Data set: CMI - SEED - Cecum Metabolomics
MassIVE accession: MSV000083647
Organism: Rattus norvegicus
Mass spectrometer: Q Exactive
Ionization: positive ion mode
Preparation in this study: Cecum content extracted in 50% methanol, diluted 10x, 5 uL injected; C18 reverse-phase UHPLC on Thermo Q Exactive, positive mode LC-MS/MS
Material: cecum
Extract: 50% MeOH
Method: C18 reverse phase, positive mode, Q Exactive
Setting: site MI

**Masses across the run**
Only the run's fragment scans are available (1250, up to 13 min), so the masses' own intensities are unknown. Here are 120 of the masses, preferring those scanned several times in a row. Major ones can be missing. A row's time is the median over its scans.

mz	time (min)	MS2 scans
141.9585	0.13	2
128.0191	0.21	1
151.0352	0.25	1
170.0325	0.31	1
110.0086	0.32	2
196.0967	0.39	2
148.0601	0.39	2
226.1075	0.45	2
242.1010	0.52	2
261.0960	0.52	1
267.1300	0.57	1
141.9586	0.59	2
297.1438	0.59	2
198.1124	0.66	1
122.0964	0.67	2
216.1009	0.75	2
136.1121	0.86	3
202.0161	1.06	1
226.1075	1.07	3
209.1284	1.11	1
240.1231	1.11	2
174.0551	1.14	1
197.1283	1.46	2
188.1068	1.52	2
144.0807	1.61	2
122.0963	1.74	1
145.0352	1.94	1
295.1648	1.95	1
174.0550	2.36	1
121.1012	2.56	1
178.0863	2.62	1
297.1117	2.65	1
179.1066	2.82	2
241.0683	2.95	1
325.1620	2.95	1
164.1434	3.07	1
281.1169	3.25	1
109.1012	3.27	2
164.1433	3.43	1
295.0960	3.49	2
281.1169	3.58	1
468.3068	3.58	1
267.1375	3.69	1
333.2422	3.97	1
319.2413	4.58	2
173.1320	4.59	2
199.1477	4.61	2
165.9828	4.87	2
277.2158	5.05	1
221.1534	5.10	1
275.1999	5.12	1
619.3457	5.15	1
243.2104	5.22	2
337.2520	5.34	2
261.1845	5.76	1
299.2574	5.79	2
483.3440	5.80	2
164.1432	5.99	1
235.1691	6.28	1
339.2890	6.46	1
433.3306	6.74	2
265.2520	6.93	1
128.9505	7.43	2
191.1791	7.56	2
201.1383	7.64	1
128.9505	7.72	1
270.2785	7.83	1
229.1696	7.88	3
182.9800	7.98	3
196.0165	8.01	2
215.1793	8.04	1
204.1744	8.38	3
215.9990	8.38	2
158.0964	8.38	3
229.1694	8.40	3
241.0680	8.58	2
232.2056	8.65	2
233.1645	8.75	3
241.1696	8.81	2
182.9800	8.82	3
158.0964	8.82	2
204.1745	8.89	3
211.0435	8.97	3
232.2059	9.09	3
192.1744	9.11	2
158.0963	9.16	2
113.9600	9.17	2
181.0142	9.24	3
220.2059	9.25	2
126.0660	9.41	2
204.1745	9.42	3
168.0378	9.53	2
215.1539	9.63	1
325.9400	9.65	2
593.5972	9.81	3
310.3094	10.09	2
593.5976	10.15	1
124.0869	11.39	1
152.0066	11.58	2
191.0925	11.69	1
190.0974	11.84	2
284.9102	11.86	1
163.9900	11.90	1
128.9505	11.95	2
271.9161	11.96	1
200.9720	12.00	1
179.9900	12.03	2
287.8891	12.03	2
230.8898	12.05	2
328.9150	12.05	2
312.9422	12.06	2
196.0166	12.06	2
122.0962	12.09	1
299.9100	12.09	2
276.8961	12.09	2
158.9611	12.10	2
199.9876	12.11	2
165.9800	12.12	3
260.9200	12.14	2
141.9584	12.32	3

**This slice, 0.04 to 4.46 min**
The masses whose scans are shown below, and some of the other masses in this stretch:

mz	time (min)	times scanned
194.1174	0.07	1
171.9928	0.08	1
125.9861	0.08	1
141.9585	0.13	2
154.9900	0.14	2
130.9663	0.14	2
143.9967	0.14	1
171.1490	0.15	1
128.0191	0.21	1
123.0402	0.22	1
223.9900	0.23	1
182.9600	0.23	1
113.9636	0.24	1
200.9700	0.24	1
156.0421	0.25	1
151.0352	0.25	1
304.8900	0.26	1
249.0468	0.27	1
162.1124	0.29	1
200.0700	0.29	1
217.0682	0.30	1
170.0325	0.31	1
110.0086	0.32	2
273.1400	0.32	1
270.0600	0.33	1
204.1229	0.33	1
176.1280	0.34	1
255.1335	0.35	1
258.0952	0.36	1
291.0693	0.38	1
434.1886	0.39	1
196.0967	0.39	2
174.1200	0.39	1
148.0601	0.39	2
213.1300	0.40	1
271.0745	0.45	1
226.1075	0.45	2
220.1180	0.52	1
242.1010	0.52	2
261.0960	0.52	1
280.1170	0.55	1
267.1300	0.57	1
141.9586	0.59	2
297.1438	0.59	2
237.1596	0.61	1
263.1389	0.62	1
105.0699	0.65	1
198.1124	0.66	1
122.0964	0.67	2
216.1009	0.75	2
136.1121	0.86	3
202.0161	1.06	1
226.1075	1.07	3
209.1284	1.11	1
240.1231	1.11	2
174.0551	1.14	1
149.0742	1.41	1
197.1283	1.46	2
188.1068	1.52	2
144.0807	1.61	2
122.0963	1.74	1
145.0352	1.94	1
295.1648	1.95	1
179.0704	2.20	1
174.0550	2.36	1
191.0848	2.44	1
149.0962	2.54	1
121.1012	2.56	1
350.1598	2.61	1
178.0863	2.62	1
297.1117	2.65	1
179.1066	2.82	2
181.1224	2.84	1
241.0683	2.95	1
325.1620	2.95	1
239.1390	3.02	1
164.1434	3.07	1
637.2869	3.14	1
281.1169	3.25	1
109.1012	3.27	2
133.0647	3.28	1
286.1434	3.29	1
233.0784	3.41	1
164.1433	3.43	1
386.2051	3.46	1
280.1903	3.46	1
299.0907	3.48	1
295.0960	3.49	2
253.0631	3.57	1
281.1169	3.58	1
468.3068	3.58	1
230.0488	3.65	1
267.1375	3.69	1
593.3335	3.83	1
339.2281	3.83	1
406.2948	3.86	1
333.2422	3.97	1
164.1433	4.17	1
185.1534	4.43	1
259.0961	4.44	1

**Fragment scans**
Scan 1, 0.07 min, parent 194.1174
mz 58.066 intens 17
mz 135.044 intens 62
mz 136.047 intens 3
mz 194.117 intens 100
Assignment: Assigned product ions: 135.044 C8H7O2+, 58.066 C3H8N+. [M]+ of C11H16NO2; best candidate, uncertain: (4-carboxyphenyl)methyl-trimethylazanium, C[N+](C)(C)Cc1ccc(C(=O)O)cc1.
Chance of each structure for C11H16NO2 [M]+:
(4-carboxyphenyl)methyl-trimethylazanium, C[N+](C)(C)Cc1ccc(C(=O)O)cc1 (0.58)
(3-carboxyphenyl)methyl-trimethylazanium, C[N+](C)(C)Cc1cccc(C(=O)O)c1 (0.06)
none of these (0.36)

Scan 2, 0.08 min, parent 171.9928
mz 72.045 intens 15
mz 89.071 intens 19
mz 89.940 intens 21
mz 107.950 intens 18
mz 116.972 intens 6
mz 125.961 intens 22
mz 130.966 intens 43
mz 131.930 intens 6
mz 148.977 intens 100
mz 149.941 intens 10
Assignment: Reads as inorganic or metal-containing ion.

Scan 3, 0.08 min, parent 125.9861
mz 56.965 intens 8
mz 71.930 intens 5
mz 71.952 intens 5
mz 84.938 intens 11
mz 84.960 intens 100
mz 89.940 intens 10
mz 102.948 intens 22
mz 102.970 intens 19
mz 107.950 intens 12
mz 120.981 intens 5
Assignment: Reads as inorganic or metal-containing ion.

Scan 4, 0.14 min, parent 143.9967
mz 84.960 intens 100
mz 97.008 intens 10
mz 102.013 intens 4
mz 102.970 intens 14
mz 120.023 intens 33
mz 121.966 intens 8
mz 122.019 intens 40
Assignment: Reads as inorganic or metal-containing ion. A better scan would help confirm this.

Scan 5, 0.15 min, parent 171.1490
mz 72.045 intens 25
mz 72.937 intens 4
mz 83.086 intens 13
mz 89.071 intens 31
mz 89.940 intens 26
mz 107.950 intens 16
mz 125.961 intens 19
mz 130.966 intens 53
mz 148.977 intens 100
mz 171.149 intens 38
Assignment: Fragments: 89.071 C3H9N2O+, 83.086 C6H11+, 72.045 C3H6NO+. Tentative composition C9H19N2O+. Much of the strong signal is not assigned to this ion.

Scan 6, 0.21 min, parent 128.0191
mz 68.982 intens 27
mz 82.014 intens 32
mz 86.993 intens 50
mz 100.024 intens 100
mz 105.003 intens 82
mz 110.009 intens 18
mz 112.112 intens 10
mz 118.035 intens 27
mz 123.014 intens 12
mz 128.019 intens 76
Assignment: Probably not a sample metabolite as such: magnesium adduct ion, MgC3H6NO3+.

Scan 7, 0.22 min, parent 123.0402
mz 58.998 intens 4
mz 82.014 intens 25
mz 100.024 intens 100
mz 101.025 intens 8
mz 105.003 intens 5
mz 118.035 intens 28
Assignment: Probably not a sample metabolite as such: magnesium adduct ion, MgC4H7N2O+.

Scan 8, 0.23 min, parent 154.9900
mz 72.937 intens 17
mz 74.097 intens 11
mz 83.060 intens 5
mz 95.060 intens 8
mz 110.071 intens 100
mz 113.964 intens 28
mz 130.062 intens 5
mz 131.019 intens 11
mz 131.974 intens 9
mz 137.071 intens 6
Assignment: Reads as inorganic or metal-containing ion. A better scan would help confirm this.

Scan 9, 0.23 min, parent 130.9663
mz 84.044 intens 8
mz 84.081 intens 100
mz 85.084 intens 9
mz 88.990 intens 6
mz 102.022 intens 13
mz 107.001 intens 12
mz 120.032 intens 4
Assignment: Probably not a sample metabolite as such: iron adduct ion, FeC2H5NO2+. A better scan would help confirm this.

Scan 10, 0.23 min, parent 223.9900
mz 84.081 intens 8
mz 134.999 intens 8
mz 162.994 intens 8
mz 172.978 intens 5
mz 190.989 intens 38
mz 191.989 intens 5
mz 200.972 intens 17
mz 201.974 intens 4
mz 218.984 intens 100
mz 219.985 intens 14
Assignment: Reads as metal adduct ion.

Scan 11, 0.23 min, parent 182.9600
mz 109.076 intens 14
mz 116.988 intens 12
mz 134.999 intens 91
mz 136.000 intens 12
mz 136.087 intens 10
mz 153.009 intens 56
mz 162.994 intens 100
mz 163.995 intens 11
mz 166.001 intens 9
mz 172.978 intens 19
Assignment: Probably not a sample metabolite as such: calcium adduct ion, CaC6H2NO2Na+.

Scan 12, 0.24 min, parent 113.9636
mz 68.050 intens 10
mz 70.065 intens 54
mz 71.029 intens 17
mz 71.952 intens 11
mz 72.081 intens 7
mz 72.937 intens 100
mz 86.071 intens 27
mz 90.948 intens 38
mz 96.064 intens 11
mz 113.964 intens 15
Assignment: Probably not a sample metabolite as such: iron adduct ion, FeC2H4NO+.

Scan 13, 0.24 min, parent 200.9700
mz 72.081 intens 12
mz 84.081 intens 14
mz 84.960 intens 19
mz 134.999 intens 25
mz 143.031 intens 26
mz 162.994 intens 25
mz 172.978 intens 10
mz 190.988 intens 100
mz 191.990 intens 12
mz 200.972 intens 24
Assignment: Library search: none. Formula: undetermined.

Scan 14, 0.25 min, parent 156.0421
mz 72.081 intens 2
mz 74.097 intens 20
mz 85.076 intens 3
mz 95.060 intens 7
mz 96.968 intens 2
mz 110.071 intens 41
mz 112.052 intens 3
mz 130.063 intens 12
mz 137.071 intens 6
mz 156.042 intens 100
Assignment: Reads as inorganic or metal-containing ion. A better scan would help confirm this.

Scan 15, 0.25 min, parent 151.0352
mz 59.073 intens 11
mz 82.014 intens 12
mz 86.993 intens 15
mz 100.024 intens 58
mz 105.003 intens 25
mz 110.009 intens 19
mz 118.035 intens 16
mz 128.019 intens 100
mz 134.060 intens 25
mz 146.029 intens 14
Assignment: Probably not a sample metabolite as such: magnesium adduct ion, MgC5H7N2O2+.

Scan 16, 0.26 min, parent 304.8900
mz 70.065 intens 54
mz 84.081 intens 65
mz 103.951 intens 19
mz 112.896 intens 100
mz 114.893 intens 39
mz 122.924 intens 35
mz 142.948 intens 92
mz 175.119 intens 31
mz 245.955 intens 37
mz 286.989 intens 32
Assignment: Reads as inorganic or metal-containing ion. A better scan would help confirm this.

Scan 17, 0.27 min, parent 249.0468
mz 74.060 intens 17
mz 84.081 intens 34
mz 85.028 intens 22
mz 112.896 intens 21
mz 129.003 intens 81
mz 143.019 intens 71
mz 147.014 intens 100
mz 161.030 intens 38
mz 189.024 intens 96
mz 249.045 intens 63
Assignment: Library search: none. Formula: undetermined. Fragments with one fitting formula: 85.028 C4H5O2+, 74.060 C3H8NO+.

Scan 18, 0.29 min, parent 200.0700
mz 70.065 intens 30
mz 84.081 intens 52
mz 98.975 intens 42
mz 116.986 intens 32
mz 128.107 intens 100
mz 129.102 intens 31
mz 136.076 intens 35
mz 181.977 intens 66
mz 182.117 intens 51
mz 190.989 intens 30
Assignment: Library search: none. Formula: undetermined. Fragments with one fitting formula: 136.076 C8H10NO+, 70.065 C4H8N+. Often a marker: 136.076 (tyrosine immonium), 70.065 (proline immonium); isomers are possible.

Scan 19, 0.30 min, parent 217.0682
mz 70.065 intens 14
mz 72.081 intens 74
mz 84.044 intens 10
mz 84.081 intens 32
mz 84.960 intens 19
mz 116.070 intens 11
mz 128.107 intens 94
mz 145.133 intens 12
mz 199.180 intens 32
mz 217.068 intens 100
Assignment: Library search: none. Formula: undetermined. Fragments with one fitting formula: 84.044 C4H6NO+, 70.065 C4H8N+.

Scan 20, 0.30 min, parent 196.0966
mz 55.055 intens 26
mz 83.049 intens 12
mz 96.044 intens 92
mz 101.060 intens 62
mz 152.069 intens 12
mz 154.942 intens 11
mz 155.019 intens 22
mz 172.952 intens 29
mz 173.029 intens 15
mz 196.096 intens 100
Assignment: The ion is C10H14NO3+. A better scan would help confirm this.

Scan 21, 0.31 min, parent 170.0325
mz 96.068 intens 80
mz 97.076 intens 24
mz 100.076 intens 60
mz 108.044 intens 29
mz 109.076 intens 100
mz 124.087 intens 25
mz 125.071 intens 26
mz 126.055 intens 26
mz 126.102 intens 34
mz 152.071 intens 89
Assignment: Tentative composition C4H9KN3O2+. This ion alone may not settle the call. Much of the strong signal is not assigned to this ion.

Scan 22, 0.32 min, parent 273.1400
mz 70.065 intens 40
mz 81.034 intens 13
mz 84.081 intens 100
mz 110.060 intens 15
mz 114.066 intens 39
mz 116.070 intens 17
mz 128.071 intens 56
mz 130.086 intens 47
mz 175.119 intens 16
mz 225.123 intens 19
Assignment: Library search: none. Tentative formulas, best first: C7H21N4O7+ 0.09. Fragments with one fitting formula: 130.086 C6H12NO2+, 128.071 C6H10NO2+, 116.070 C5H10NO2+, 70.065 C4H8N+. Often a marker: 70.065 (proline immonium); isomers are possible.

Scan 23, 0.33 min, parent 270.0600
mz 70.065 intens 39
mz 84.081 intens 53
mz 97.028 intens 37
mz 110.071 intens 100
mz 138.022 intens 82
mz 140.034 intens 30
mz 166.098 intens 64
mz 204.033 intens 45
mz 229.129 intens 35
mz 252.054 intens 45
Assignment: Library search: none. Formula: undetermined. Fragments with one fitting formula: 140.034 C6H6NO3+, 97.028 C5H5O2+, 84.081 C5H10N+, 70.065 C4H8N+. Often a marker: 84.081 (lysine or pipecolate immonium), 70.065 (proline immonium); isomers are possible.

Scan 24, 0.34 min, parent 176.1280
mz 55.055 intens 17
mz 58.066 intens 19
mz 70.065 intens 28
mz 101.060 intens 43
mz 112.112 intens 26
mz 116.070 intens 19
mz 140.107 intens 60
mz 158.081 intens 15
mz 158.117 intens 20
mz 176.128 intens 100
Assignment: Fragments: 140.107 C8H14NO+, 101.060 C5H9O2+, 70.065 C4H8N+. [M+H]+ of C8H17NO3; best candidate, uncertain: 5-(2-hydroxypropylamino)pentanoic acid, CC(O)CNCCCCC(=O)O.
Chance of each structure for C8H17NO3 [M+H]+:
5-(2-hydroxypropylamino)pentanoic acid, CC(O)CNCCCCC(=O)O (0.61)
5-(3-hydroxypropylamino)pentanoic acid, O=C(O)CCCCNCCCO (0.09)
none of these (0.30)

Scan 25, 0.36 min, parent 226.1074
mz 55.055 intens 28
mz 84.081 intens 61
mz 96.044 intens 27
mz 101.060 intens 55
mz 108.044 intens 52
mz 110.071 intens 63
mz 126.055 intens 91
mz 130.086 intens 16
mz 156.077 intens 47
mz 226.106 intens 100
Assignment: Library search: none. Formula: undetermined. Fragments with one fitting formula: 126.055 C6H8NO2+, 110.071 C5H8N3+, 108.044 C6H6NO+, 101.060 C5H9O2+, 84.081 C5H10N+. Often a marker: 110.071 (histidine immonium), 84.081 (lysine or pipecolate immonium); isomers are possible.

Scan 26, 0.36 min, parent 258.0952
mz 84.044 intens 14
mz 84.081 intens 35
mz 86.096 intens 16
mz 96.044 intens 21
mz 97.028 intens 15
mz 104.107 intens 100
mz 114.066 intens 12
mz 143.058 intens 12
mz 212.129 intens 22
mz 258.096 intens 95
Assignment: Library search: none. Tentative formulas, best first: C15H16NOS+ 0.10. Fragments with one fitting formula: 104.107 C5H14NO+, 97.028 C5H5O2+, 96.044 C5H6NO+, 86.096 C5H12N+, 84.081 C5H10N+. Often a marker: 104.107 (choline), 84.081 (lysine or pipecolate immonium); isomers are possible.

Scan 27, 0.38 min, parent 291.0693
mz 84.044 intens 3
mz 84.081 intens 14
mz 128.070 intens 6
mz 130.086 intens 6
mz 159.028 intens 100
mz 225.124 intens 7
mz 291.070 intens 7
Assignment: Assigned product ions: 159.028 C5H4N4NaO+, 128.070 C6H10NO2+, 84.081 C5H10N+. [M+Na]+ of C10H12N4O5, probably Inosine, O=c1nc[nH]c2c1ncn2C1OC(CO)C(O)C1O. Class: Purine nucleosides.
Chance of each structure for C10H12N4O5 [M+Na]+:
Inosine, O=c1nc[nH]c2c1ncn2C1OC(CO)C(O)C1O (0.78)
none of these (0.22)

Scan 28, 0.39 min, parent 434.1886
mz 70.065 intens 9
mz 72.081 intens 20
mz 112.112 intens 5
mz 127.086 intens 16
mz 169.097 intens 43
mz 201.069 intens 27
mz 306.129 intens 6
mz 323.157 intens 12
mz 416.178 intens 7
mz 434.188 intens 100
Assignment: Fragment formulas: 169.097 C8H13N2O2+, 72.081 C4H10N+. Likely formula C17H31N5O4S2 ([M+H]+, ion C17H32N5O4S2+). Class: Carboxylic acids and derivatives.

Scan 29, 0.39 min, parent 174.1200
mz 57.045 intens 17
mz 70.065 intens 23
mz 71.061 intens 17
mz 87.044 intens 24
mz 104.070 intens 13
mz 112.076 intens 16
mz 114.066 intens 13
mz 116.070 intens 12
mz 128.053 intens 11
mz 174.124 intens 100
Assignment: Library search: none. Formula: undetermined.

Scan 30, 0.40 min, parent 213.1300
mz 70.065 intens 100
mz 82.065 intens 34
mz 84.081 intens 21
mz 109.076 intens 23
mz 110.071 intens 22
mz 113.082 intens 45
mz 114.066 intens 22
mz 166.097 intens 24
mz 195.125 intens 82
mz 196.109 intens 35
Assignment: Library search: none. Formula: undetermined.

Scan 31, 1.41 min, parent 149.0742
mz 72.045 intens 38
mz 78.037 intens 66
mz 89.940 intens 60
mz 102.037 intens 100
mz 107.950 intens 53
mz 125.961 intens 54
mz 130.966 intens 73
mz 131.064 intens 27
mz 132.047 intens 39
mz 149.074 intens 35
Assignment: [M+H]+ of C5H12N2OS; best candidate, uncertain: 3-amino-N-(2-sulfanylethyl)propanamide, NCCC(=O)NCCS. The call may need more than this one scan.
Chance of each structure for C5H12N2OS [M+H]+:
3-amino-N-(2-sulfanylethyl)propanamide, NCCC(=O)NCCS (0.52)
none of these (0.48)

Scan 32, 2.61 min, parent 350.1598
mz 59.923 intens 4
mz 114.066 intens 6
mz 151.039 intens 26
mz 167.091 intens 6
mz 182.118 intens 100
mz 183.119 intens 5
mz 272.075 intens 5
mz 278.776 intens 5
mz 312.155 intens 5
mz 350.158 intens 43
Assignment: Fragment formulas: 182.118 C10H16NO2+, 167.091 C6H15O5+, 151.039 C8H7O3+. Likely formula C18H23NO6 ([M+H]+, ion C18H24NO6+). Class: Benzene and substituted derivatives.
Chance of each structure for C18H23NO6 [M+H]+:
Methylvanillylecgonine, COC(=O)C1C(OC(=O)c2ccc(OC)c(O)c2)CC2CCC1N2C (0.43)
COC(=O)C1C(OC(=O)c2ccc(O)c(OC)c2)CC2CCC1N2C (in silico) (0.05)
none of these (0.52)

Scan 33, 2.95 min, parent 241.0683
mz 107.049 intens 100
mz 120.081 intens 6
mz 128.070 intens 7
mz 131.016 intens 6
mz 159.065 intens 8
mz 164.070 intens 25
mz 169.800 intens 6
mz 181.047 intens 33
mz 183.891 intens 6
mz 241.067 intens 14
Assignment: Fragment formulas: 181.047 C7H10NaO4+, 159.065 C7H11O4+, 107.049 C7H7O+. [M+Na]+ of C9H14O6; best candidate, uncertain: triacetin, CC(=O)OCC(COC(C)=O)OC(C)=O.
Chance of each structure for C9H14O6 [M+Na]+:
triacetin, CC(=O)OCC(COC(C)=O)OC(C)=O (0.64)
none of these (0.36)

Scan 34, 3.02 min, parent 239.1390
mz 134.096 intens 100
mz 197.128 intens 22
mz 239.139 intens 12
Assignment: Peaks explained: 197.128 C10H17N2O2+, 134.096 C9H12N+. Likely formula C12H18N2O3 ([M+H]+, ion C12H19N2O3+).

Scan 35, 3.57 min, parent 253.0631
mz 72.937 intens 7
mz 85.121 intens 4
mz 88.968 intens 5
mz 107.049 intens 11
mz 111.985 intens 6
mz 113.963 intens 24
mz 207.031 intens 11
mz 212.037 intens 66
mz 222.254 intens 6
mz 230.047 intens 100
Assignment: Probably not a sample metabolite as such: iron adduct ion, FeC10H17N2O2+.

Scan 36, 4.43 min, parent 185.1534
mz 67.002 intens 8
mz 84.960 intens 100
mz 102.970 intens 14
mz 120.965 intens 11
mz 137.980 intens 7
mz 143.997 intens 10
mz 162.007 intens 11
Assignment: The ion is C11H21O2+. This ion alone may not settle the call. Much of the strong signal is not assigned to this ion.

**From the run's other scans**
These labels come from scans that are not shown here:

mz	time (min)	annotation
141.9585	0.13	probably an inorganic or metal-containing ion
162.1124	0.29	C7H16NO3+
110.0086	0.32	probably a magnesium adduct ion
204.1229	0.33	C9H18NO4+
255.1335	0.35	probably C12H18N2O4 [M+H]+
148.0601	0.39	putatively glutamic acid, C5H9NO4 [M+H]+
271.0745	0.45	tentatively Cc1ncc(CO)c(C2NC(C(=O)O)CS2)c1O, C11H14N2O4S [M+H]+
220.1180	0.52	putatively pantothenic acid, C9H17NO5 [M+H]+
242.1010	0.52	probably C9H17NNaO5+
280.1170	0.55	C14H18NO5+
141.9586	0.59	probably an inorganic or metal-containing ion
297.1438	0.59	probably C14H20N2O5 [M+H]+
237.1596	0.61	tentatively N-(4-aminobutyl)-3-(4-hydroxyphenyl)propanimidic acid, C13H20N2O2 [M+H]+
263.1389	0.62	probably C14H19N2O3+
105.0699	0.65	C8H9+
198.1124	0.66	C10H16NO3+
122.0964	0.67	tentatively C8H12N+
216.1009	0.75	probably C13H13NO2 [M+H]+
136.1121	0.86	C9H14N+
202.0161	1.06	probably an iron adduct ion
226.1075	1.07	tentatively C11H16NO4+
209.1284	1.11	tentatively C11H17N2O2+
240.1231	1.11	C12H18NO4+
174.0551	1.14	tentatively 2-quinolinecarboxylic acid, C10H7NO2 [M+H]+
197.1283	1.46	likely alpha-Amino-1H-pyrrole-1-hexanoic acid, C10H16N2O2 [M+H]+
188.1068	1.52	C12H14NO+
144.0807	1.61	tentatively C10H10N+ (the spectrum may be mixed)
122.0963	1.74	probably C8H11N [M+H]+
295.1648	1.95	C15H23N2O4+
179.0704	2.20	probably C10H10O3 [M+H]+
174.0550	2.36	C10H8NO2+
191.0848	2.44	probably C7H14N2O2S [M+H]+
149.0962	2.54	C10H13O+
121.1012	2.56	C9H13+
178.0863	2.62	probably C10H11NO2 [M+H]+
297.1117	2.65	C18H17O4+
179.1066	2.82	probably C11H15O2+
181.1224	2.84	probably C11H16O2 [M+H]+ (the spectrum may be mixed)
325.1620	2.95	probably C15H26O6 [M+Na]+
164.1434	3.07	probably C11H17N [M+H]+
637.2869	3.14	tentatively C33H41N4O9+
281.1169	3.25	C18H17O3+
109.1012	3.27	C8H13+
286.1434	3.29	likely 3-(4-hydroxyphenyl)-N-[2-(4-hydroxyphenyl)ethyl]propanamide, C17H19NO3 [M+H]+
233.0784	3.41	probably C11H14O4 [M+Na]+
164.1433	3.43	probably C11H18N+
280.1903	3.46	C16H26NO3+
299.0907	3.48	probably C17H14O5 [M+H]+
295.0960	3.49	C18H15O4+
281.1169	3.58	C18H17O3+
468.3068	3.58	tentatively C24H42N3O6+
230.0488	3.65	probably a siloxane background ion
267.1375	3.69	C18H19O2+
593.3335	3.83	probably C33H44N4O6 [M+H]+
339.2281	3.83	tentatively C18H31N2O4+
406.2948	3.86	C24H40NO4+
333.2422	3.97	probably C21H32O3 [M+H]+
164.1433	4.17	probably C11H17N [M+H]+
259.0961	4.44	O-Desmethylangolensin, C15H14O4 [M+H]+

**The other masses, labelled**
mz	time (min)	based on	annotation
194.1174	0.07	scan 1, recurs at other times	tentatively (4-carboxyphenyl)methyl-trimethylazanium, C11H16NO2 [M]+, usually a lab contaminant (perhaps background, or a peak's tail)
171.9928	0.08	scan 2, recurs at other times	probably an inorganic or metal-containing ion (perhaps background, or a peak's tail)
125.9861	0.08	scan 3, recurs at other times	probably an inorganic or metal-containing ion (perhaps background, or a peak's tail)
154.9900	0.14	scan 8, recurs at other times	probably an inorganic or metal-containing ion (perhaps background, or a peak's tail)
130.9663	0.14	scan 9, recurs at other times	probably an iron adduct ion (perhaps background, or a peak's tail)
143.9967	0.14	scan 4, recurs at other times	probably an inorganic or metal-containing ion (perhaps background, or a peak's tail)
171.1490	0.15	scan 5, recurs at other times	tentatively C9H19N2O+ (the spectrum may be mixed) (perhaps background, or a peak's tail)
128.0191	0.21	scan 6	probably a magnesium adduct ion
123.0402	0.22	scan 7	probably a magnesium adduct ion
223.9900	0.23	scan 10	probably a metal adduct ion
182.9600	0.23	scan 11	probably a calcium adduct ion
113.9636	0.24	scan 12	probably an iron adduct ion
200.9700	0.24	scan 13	unlabelled
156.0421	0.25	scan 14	probably an inorganic or metal-containing ion
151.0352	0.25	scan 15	probably a magnesium adduct ion
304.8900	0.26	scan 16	probably an inorganic or metal-containing ion
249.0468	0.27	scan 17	unlabelled
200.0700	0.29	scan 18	unlabelled
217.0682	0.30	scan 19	unlabelled
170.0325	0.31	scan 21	tentatively C4H9KN3O2+ (the spectrum may be mixed)
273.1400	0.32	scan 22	unlabelled
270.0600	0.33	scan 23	unlabelled
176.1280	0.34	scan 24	tentatively 5-(2-hydroxypropylamino)pentanoic acid, C8H17NO3 [M+H]+
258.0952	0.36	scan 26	unlabelled
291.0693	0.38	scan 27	likely Inosine, C10H12N4O5 [M+Na]+
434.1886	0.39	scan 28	probably C17H31N5O4S2 [M+H]+
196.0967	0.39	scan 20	probably C10H14NO3+
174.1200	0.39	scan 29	unlabelled
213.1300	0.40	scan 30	unlabelled
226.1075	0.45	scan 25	unlabelled
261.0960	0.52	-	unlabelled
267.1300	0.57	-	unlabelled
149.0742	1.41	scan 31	tentatively 3-amino-N-(2-sulfanylethyl)propanamide, C5H12N2OS [M+H]+
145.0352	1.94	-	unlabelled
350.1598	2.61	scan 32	probably C18H23NO6 [M+H]+
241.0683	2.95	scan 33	tentatively triacetin, C9H14O6 [M+Na]+
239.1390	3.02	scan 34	probably C12H18N2O3 [M+H]+
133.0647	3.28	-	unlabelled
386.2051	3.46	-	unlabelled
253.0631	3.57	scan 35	probably an iron adduct ion
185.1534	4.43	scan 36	probably C11H21O2+ (the spectrum may be mixed)